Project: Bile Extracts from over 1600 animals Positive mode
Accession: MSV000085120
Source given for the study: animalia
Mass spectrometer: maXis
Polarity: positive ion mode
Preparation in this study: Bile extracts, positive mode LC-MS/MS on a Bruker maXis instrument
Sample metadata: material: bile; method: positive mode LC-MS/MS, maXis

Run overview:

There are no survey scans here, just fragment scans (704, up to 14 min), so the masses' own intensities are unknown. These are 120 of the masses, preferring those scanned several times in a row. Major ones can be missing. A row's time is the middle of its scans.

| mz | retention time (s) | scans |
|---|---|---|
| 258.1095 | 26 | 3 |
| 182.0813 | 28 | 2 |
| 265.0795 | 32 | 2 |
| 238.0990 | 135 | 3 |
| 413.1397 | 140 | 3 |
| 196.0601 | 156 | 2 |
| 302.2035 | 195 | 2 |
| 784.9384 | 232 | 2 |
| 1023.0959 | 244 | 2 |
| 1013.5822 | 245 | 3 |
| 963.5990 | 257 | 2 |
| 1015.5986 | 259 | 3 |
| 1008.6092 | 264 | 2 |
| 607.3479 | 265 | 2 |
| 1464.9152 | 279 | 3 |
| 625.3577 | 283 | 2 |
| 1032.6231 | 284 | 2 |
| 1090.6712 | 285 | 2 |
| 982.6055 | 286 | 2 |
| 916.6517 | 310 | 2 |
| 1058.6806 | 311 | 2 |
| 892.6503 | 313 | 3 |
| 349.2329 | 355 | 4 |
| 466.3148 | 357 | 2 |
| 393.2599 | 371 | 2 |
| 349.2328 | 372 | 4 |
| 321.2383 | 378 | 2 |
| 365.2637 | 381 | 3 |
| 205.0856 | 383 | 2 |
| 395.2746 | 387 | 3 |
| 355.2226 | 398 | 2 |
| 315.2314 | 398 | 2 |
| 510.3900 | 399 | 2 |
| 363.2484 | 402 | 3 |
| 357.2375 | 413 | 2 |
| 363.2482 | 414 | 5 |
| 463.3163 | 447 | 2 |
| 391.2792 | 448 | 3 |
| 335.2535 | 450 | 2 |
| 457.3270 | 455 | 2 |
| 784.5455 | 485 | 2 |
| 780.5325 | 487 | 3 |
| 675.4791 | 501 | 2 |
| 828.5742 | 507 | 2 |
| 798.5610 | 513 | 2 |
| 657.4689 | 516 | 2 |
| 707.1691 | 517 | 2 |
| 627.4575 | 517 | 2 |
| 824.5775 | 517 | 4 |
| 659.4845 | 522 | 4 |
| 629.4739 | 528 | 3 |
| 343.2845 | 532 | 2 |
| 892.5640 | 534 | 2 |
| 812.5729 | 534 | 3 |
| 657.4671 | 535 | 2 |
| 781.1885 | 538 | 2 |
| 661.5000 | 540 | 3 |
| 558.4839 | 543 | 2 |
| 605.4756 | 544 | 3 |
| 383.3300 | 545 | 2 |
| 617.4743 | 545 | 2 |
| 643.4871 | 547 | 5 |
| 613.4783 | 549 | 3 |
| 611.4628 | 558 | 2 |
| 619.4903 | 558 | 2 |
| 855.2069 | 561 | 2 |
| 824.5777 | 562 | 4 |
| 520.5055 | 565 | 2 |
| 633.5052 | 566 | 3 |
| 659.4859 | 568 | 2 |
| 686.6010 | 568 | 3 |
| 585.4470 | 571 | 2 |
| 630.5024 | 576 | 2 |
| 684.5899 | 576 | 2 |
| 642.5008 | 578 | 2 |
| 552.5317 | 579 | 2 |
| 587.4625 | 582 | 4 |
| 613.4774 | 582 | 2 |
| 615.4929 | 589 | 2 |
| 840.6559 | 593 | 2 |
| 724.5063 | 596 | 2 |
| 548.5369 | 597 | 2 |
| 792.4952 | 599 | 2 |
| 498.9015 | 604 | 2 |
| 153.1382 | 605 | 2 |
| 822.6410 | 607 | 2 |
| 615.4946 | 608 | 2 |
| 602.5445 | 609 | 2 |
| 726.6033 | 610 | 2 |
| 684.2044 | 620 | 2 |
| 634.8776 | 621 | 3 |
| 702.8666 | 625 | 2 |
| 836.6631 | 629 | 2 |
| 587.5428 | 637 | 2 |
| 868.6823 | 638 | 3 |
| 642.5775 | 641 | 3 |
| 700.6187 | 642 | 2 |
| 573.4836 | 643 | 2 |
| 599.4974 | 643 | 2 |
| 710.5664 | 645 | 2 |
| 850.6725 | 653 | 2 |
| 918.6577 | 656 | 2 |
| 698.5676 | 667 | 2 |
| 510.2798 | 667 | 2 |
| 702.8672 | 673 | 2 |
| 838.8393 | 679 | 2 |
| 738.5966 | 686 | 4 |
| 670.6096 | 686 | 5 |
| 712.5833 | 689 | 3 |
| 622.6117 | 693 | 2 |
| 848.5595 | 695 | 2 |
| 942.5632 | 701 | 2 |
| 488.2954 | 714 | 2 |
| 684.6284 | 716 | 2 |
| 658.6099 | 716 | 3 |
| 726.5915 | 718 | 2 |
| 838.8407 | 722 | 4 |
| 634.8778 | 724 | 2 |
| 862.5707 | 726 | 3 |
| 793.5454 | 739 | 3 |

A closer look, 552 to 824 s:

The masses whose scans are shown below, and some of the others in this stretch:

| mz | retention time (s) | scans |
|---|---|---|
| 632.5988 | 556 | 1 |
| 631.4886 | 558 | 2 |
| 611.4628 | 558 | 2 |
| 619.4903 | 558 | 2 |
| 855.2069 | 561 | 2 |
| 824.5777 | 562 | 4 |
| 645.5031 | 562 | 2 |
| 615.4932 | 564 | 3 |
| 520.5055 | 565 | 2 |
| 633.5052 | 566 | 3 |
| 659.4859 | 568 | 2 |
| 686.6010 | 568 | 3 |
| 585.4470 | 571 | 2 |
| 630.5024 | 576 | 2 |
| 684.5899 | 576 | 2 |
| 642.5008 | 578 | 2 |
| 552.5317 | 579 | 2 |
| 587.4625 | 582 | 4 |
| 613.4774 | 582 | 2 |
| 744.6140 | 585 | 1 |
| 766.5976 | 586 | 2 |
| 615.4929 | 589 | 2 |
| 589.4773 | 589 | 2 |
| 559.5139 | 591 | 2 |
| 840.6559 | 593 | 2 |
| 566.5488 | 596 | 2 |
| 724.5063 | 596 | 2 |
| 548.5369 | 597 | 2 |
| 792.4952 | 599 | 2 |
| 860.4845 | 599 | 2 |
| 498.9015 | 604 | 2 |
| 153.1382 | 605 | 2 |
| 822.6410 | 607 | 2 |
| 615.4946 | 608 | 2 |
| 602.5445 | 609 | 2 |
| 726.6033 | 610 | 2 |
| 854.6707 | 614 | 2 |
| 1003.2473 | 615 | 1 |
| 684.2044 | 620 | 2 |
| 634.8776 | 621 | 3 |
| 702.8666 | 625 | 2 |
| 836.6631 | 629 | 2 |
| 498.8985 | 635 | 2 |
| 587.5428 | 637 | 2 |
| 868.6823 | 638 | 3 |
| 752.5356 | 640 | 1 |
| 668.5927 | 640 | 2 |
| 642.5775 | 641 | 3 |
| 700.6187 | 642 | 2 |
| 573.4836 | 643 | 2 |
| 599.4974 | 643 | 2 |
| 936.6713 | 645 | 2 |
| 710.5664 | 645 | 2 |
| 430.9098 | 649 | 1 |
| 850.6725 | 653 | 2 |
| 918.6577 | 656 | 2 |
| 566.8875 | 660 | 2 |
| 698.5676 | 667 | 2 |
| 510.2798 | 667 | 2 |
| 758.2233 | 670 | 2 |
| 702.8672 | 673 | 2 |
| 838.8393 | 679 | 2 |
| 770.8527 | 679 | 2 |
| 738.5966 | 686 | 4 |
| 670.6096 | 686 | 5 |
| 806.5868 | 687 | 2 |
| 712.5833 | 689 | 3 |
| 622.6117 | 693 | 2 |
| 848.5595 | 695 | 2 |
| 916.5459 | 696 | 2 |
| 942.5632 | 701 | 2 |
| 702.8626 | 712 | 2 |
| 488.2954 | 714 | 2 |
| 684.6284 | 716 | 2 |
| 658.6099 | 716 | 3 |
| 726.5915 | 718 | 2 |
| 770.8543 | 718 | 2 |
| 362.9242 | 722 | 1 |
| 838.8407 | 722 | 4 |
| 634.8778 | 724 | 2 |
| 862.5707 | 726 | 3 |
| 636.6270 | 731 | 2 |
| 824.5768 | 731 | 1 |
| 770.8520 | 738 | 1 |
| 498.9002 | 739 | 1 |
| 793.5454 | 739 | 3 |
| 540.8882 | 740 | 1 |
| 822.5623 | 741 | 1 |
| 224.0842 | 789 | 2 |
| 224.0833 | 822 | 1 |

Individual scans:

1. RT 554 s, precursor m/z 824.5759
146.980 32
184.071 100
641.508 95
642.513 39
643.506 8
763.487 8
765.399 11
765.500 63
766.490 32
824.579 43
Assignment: Tentative composition C44H84NNaO9P+. (p = 0.54).
Peak assignments: 824.579: C44H84NNaO9P+ (precursor); 765.500: C41H75NaO9P+ (loss of C3H9N)

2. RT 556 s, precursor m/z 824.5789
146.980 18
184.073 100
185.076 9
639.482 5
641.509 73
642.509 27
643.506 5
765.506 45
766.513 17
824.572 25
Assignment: Tentative composition C44H84NNaO9P+. (p = 0.54).
Peak assignments: 824.572: C44H84NNaO9P+ (precursor); 765.506: C41H75NaO9P+ (loss of C3H9N); 146.980: C2H5NaO4P+

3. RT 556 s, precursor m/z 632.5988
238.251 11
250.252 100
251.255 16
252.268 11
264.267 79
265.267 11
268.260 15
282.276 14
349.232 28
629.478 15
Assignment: Level 3: Cer 41:3;O2 | C41H77NO3 | [M+H]+.
Peak assignments: 264.267: C18H34N+; 252.268: C17H34N+; 250.252: C17H32N+; 238.251: C16H32N+

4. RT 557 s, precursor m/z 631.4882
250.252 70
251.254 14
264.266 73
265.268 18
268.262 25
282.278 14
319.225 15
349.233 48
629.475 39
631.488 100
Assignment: Composition C37H68NaO6+; not identified further. A better scan would help confirm this.

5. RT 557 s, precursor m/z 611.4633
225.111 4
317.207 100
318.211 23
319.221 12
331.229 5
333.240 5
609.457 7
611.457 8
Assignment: Likely formula C37H64O5 ([M+Na]+, ion C37H64NaO5+). A better scan would help confirm this. (p = 0.75).
Peak assignments: 611.457: C37H64NaO5+ (precursor); 331.229: C21H31O3+; 317.207: C18H30NaO3+

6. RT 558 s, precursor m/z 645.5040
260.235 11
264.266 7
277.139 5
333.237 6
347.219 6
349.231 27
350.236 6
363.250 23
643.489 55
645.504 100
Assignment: Tentative composition C38H70NaO6+. A better scan would help confirm this.

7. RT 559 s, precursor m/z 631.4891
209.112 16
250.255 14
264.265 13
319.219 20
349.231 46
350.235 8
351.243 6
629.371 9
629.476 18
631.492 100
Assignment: Composition C37H68NaO6+; not identified further. A better scan would help confirm this.

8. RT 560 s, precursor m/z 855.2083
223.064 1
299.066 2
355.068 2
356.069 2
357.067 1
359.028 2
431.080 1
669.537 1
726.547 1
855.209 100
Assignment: Tentative composition C42H40NaO18+. A better scan would help confirm this. (p = 0.78).
Peak assignments: 855.209: C42H40NaO18+ (precursor); 355.068: C15H15O10+; 299.066: C18H12NaO3+

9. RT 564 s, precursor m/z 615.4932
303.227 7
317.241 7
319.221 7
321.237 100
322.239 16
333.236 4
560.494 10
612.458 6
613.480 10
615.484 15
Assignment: Likely formula C37H68O5 ([M+Na]+, ion C37H68NaO5+). (p = 0.90). Likely class: Fatty Acyls.
Peak assignments: 321.237: C18H34NaO3+; 303.227: C18H32NaO2+
Structure candidates for C37H68O5 [M+Na]+, most likely first: 0.28 CCCCCCC(O)CC=CCCCCCCCC(=O)OC(CC=CCCCCCCCC(=O)OC)CCCCCC; 0.04 17,18,19-trihydroxyheptatriaconta-7,28-diene-16,20-dione, CCCCCCC=CCCCCCCCC(=O)C(O)C(O)C(O)C(=O)CCCCCCCC=CCCCCCCCC; 0.68 something else

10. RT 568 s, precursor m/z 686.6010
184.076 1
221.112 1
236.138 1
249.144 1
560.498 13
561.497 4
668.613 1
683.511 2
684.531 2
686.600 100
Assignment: Likely inorganic or metal-containing ion. A better scan would help confirm this. (p = 0.78)

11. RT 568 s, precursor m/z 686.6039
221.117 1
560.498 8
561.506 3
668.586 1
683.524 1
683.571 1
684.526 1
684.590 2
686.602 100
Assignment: Likely inorganic or metal-containing ion. A better scan would help confirm this. (p = 0.78)

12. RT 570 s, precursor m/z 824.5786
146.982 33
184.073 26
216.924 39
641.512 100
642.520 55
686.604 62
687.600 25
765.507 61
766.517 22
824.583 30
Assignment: Likely formula C44H84NO9P ([M+Na]+, ion C44H84NNaO9P+). (p = 0.76).
Peak assignments: 824.583: C44H84NNaO9P+ (precursor); 765.507: C41H75NaO9P+ (loss of C3H9N); 686.604: C42H81NNaO4+ (loss of C2H3O5P); 146.982: C2H5NaO4P+

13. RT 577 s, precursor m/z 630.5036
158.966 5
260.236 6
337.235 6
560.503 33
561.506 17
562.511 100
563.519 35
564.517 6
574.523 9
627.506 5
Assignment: Likely inorganic or metal-containing ion. (p = 0.80)

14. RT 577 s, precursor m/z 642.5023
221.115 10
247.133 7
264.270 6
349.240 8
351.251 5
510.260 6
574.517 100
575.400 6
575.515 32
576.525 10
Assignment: Likely inorganic or metal-containing ion. A better scan would help confirm this. (p = 0.78)

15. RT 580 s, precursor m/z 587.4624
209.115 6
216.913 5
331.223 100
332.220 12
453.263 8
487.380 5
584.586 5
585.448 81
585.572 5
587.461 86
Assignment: Likely formula C35H64O5 ([M+Na]+, ion C35H64NaO5+). (p = 0.83).
Peak assignments: 587.461: C35H64NaO5+ (precursor); 487.380: C29H52NaO4+ (loss of C6H12O); 331.223: C19H32NaO3+

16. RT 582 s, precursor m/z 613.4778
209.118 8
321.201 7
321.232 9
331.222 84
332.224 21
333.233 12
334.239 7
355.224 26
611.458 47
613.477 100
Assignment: Tentative composition C37H66NaO5+. A better scan would help confirm this. (p = 0.71).
Peak assignments: 613.477: C37H66NaO5+ (precursor); 355.224: C21H32NaO3+; 331.222: C19H32NaO3+; 321.201: C17H30NaO4+; 209.118: C12H17O3+

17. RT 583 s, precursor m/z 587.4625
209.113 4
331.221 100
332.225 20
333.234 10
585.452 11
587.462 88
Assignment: Tentative composition C35H64NaO5+. A better scan would help confirm this.

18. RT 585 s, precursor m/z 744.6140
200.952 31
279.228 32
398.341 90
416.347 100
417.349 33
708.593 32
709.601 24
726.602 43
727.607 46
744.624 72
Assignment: Mass differences fit H2O to 726.602, 2 H2O to 708.593. Formula: undetermined. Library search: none.

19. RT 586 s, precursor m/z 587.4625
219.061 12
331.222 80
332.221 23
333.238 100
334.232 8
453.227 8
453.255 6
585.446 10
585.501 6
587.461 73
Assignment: Likely formula C35H64O5 ([M+Na]+, ion C35H64NaO5+). A better scan would help confirm this. (p = 0.80).
Peak assignments: 587.461: C35H64NaO5+ (precursor); 333.238: C19H34NaO3+; 331.222: C19H32NaO3+

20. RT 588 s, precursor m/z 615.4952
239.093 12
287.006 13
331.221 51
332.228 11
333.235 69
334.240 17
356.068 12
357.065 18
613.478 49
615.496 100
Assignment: Tentative composition C39H67O5+. A better scan would help confirm this.

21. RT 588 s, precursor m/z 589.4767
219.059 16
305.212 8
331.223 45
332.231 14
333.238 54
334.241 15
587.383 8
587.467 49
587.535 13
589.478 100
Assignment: Composition C35H66NaO5+; not identified further. A better scan would help confirm this.

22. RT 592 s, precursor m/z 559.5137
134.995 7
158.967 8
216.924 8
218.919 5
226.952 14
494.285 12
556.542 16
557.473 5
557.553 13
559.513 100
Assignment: Likely inorganic or metal-containing ion. A better scan would help confirm this. (p = 0.78)

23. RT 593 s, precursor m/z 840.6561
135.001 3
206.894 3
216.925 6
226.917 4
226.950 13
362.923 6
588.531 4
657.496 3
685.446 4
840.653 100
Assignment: Tentative composition C48H90NO10+. A better scan would help confirm this.

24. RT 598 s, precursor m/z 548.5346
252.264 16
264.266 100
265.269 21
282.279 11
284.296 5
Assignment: Tentative composition C36H70NO2+. This ion alone may not settle the call.

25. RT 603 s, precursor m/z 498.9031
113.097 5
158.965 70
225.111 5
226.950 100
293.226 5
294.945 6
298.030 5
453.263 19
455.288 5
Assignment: Likely salt cluster ion. (p = 0.80)

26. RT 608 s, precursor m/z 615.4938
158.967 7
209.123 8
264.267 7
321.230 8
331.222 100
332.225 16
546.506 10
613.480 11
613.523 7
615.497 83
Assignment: Tentative composition C37H68NaO5+.
Peak assignments: 615.497: C37H68NaO5+ (precursor); 331.222: C19H32NaO3+

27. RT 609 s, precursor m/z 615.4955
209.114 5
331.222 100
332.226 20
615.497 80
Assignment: Tentative composition C37H68NaO5+.
Peak assignments: 615.497: C37H68NaO5+ (precursor); 331.222: C19H32NaO3+; 209.114: C10H18NaO3+

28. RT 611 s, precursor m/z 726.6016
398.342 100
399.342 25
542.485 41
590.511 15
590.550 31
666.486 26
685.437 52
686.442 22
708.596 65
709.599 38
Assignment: Tentative composition C46H80NO5+. (p = 0.54).
Peak assignments: 708.596: C46H78NO4+ (loss of H2O); 590.550: C38H72NO3+ (loss of C8H8O2); 590.511: C37H68NO4+ (loss of C9H12O); 398.342: C27H44NO+

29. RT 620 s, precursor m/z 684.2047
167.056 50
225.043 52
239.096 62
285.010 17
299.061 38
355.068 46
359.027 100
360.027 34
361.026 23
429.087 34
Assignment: Likely siloxane background ion. (p = 0.95)

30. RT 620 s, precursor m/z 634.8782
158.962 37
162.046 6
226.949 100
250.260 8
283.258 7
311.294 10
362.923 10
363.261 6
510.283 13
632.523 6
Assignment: Likely salt cluster ion. (p = 0.80)

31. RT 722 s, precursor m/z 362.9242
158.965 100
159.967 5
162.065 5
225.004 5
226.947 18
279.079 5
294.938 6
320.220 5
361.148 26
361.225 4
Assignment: Likely salt cluster ion. (p = 0.96)

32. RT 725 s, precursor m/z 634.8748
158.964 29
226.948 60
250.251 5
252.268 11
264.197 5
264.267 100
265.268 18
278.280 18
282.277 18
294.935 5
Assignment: Likely salt cluster ion. A better scan would help confirm this. (p = 0.78)

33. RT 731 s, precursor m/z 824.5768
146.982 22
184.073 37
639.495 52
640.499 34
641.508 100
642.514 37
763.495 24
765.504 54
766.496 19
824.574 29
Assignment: A weak lead: PC 36:2;O, C44H84NO9P, [M+Na]+. (p = 0.52).
Peak assignments: 824.574: C44H84NNaO9P+ (precursor); 766.496: C40H74NNaO9P+ (loss of C4H10); 765.504: C41H75NaO9P+ (loss of C3H9N); 146.982: C2H5NaO4P+

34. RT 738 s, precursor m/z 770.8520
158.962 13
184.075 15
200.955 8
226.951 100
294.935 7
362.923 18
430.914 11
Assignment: Likely salt cluster ion. (p = 0.90)

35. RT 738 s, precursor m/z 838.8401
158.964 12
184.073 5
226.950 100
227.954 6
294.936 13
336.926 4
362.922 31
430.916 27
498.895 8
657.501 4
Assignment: Likely salt cluster ion. (p = 0.89)

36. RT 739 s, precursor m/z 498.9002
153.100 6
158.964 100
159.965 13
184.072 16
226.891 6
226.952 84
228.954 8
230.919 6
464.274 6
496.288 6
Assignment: Likely salt cluster ion. (p = 0.80)

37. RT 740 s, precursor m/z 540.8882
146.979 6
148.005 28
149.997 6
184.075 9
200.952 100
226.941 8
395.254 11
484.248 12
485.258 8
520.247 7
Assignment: Likely inorganic or metal-containing ion. A better scan would help confirm this. (p = 0.78)

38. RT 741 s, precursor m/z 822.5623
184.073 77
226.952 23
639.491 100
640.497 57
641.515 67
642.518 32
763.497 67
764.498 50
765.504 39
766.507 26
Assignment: Mass differences fit C4H8 to 766.507, C3H9N to 763.497. Formula: undetermined. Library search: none.

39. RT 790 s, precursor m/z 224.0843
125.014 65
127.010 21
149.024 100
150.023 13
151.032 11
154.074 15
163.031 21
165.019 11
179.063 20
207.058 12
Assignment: Tentative composition C12H15ClNO+. Some main peaks are unassigned, so the spectrum may be mixed.

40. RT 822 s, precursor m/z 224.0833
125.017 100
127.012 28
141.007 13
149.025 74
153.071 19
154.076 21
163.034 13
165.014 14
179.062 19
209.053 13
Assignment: Tentative composition C12H15ClNO+. Some main peaks are unassigned, so the spectrum may be mixed.

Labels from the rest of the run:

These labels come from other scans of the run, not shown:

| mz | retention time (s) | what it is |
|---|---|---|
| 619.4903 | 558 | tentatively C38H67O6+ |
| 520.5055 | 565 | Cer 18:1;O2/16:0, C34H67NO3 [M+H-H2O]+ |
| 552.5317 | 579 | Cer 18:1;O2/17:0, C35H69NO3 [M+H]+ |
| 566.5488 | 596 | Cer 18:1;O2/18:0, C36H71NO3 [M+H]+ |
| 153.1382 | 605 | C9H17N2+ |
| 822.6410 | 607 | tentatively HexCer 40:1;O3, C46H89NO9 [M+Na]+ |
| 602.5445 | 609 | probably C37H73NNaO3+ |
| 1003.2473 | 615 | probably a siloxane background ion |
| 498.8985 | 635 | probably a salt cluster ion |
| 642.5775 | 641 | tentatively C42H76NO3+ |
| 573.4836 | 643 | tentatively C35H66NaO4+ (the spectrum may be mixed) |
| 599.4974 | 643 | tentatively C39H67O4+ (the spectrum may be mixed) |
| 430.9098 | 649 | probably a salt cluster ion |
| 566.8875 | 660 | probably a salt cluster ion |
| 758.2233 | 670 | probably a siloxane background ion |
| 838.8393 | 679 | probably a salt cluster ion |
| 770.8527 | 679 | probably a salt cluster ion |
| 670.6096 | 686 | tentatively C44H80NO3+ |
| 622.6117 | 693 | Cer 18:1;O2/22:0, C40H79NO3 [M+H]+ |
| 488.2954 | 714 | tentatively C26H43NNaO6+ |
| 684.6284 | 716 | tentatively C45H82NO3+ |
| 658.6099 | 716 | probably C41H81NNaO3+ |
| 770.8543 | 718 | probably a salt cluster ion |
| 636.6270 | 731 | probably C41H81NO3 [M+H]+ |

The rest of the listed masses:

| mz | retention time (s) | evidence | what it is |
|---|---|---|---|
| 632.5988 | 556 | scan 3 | Cer 41:3;O2, C41H77NO3 [M+H]+ |
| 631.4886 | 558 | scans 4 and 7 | probably C37H68NaO6+ |
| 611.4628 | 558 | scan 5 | probably C37H64O5 [M+Na]+ |
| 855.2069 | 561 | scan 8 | tentatively C42H40NaO18+ |
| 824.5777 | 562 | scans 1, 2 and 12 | probably C44H84NO9P [M+Na]+ |
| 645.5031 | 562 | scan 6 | tentatively C38H70NaO6+ |
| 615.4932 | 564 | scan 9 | probably C37H68O5 [M+Na]+ |
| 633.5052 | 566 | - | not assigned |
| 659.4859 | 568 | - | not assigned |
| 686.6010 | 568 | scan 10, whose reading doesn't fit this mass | not assigned |
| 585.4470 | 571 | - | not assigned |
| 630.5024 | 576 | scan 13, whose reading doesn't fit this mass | not assigned |
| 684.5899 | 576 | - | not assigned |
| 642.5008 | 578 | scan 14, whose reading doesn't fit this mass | not assigned |
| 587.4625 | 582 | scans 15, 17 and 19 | probably C35H64O5 [M+Na]+ |
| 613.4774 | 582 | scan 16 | tentatively C37H66NaO5+ |
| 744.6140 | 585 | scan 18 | not assigned |
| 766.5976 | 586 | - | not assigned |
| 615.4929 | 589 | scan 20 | tentatively C39H67O5+ |
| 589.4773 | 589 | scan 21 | probably C35H66NaO5+ |
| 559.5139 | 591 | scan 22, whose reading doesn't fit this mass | not assigned |
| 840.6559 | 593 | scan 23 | tentatively C48H90NO10+ |
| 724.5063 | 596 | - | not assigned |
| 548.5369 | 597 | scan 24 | tentatively C36H70NO2+ |
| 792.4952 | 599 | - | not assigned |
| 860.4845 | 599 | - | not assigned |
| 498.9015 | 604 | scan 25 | probably a salt cluster ion |
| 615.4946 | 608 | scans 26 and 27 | tentatively C37H68NaO5+ |
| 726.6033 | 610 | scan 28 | tentatively C46H80NO5+ |
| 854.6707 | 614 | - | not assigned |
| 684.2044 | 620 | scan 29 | probably a siloxane background ion |
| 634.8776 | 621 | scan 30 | probably a salt cluster ion |
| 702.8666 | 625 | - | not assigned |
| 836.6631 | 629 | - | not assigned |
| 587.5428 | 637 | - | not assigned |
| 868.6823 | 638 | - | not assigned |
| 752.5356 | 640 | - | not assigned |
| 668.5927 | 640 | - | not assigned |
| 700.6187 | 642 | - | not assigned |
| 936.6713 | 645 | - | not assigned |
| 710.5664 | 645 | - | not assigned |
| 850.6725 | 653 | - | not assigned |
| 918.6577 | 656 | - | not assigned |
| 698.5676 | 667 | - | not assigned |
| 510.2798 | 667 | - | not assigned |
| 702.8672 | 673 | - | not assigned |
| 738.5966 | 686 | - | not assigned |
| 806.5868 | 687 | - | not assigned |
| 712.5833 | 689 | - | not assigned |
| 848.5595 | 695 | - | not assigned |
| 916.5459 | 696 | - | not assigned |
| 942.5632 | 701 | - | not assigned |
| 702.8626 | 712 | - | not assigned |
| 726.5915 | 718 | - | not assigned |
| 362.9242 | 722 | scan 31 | probably a salt cluster ion |
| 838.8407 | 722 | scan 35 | probably a salt cluster ion |
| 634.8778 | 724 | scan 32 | probably a salt cluster ion |
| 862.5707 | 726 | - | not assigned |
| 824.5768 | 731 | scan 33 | tentatively PC 36:2;O, C44H84NO9P [M+Na]+ |
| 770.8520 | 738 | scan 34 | probably a salt cluster ion |
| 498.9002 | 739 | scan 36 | probably a salt cluster ion |
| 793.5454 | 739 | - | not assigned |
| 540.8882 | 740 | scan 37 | probably an inorganic or metal-containing ion |
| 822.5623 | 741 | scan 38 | not assigned |
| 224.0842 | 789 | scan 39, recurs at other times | tentatively C12H15ClNO+ (the spectrum may be mixed) (perhaps background, or a peak's tail) |
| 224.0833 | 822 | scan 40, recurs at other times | tentatively C12H15ClNO+ (the spectrum may be mixed) (perhaps background, or a peak's tail) |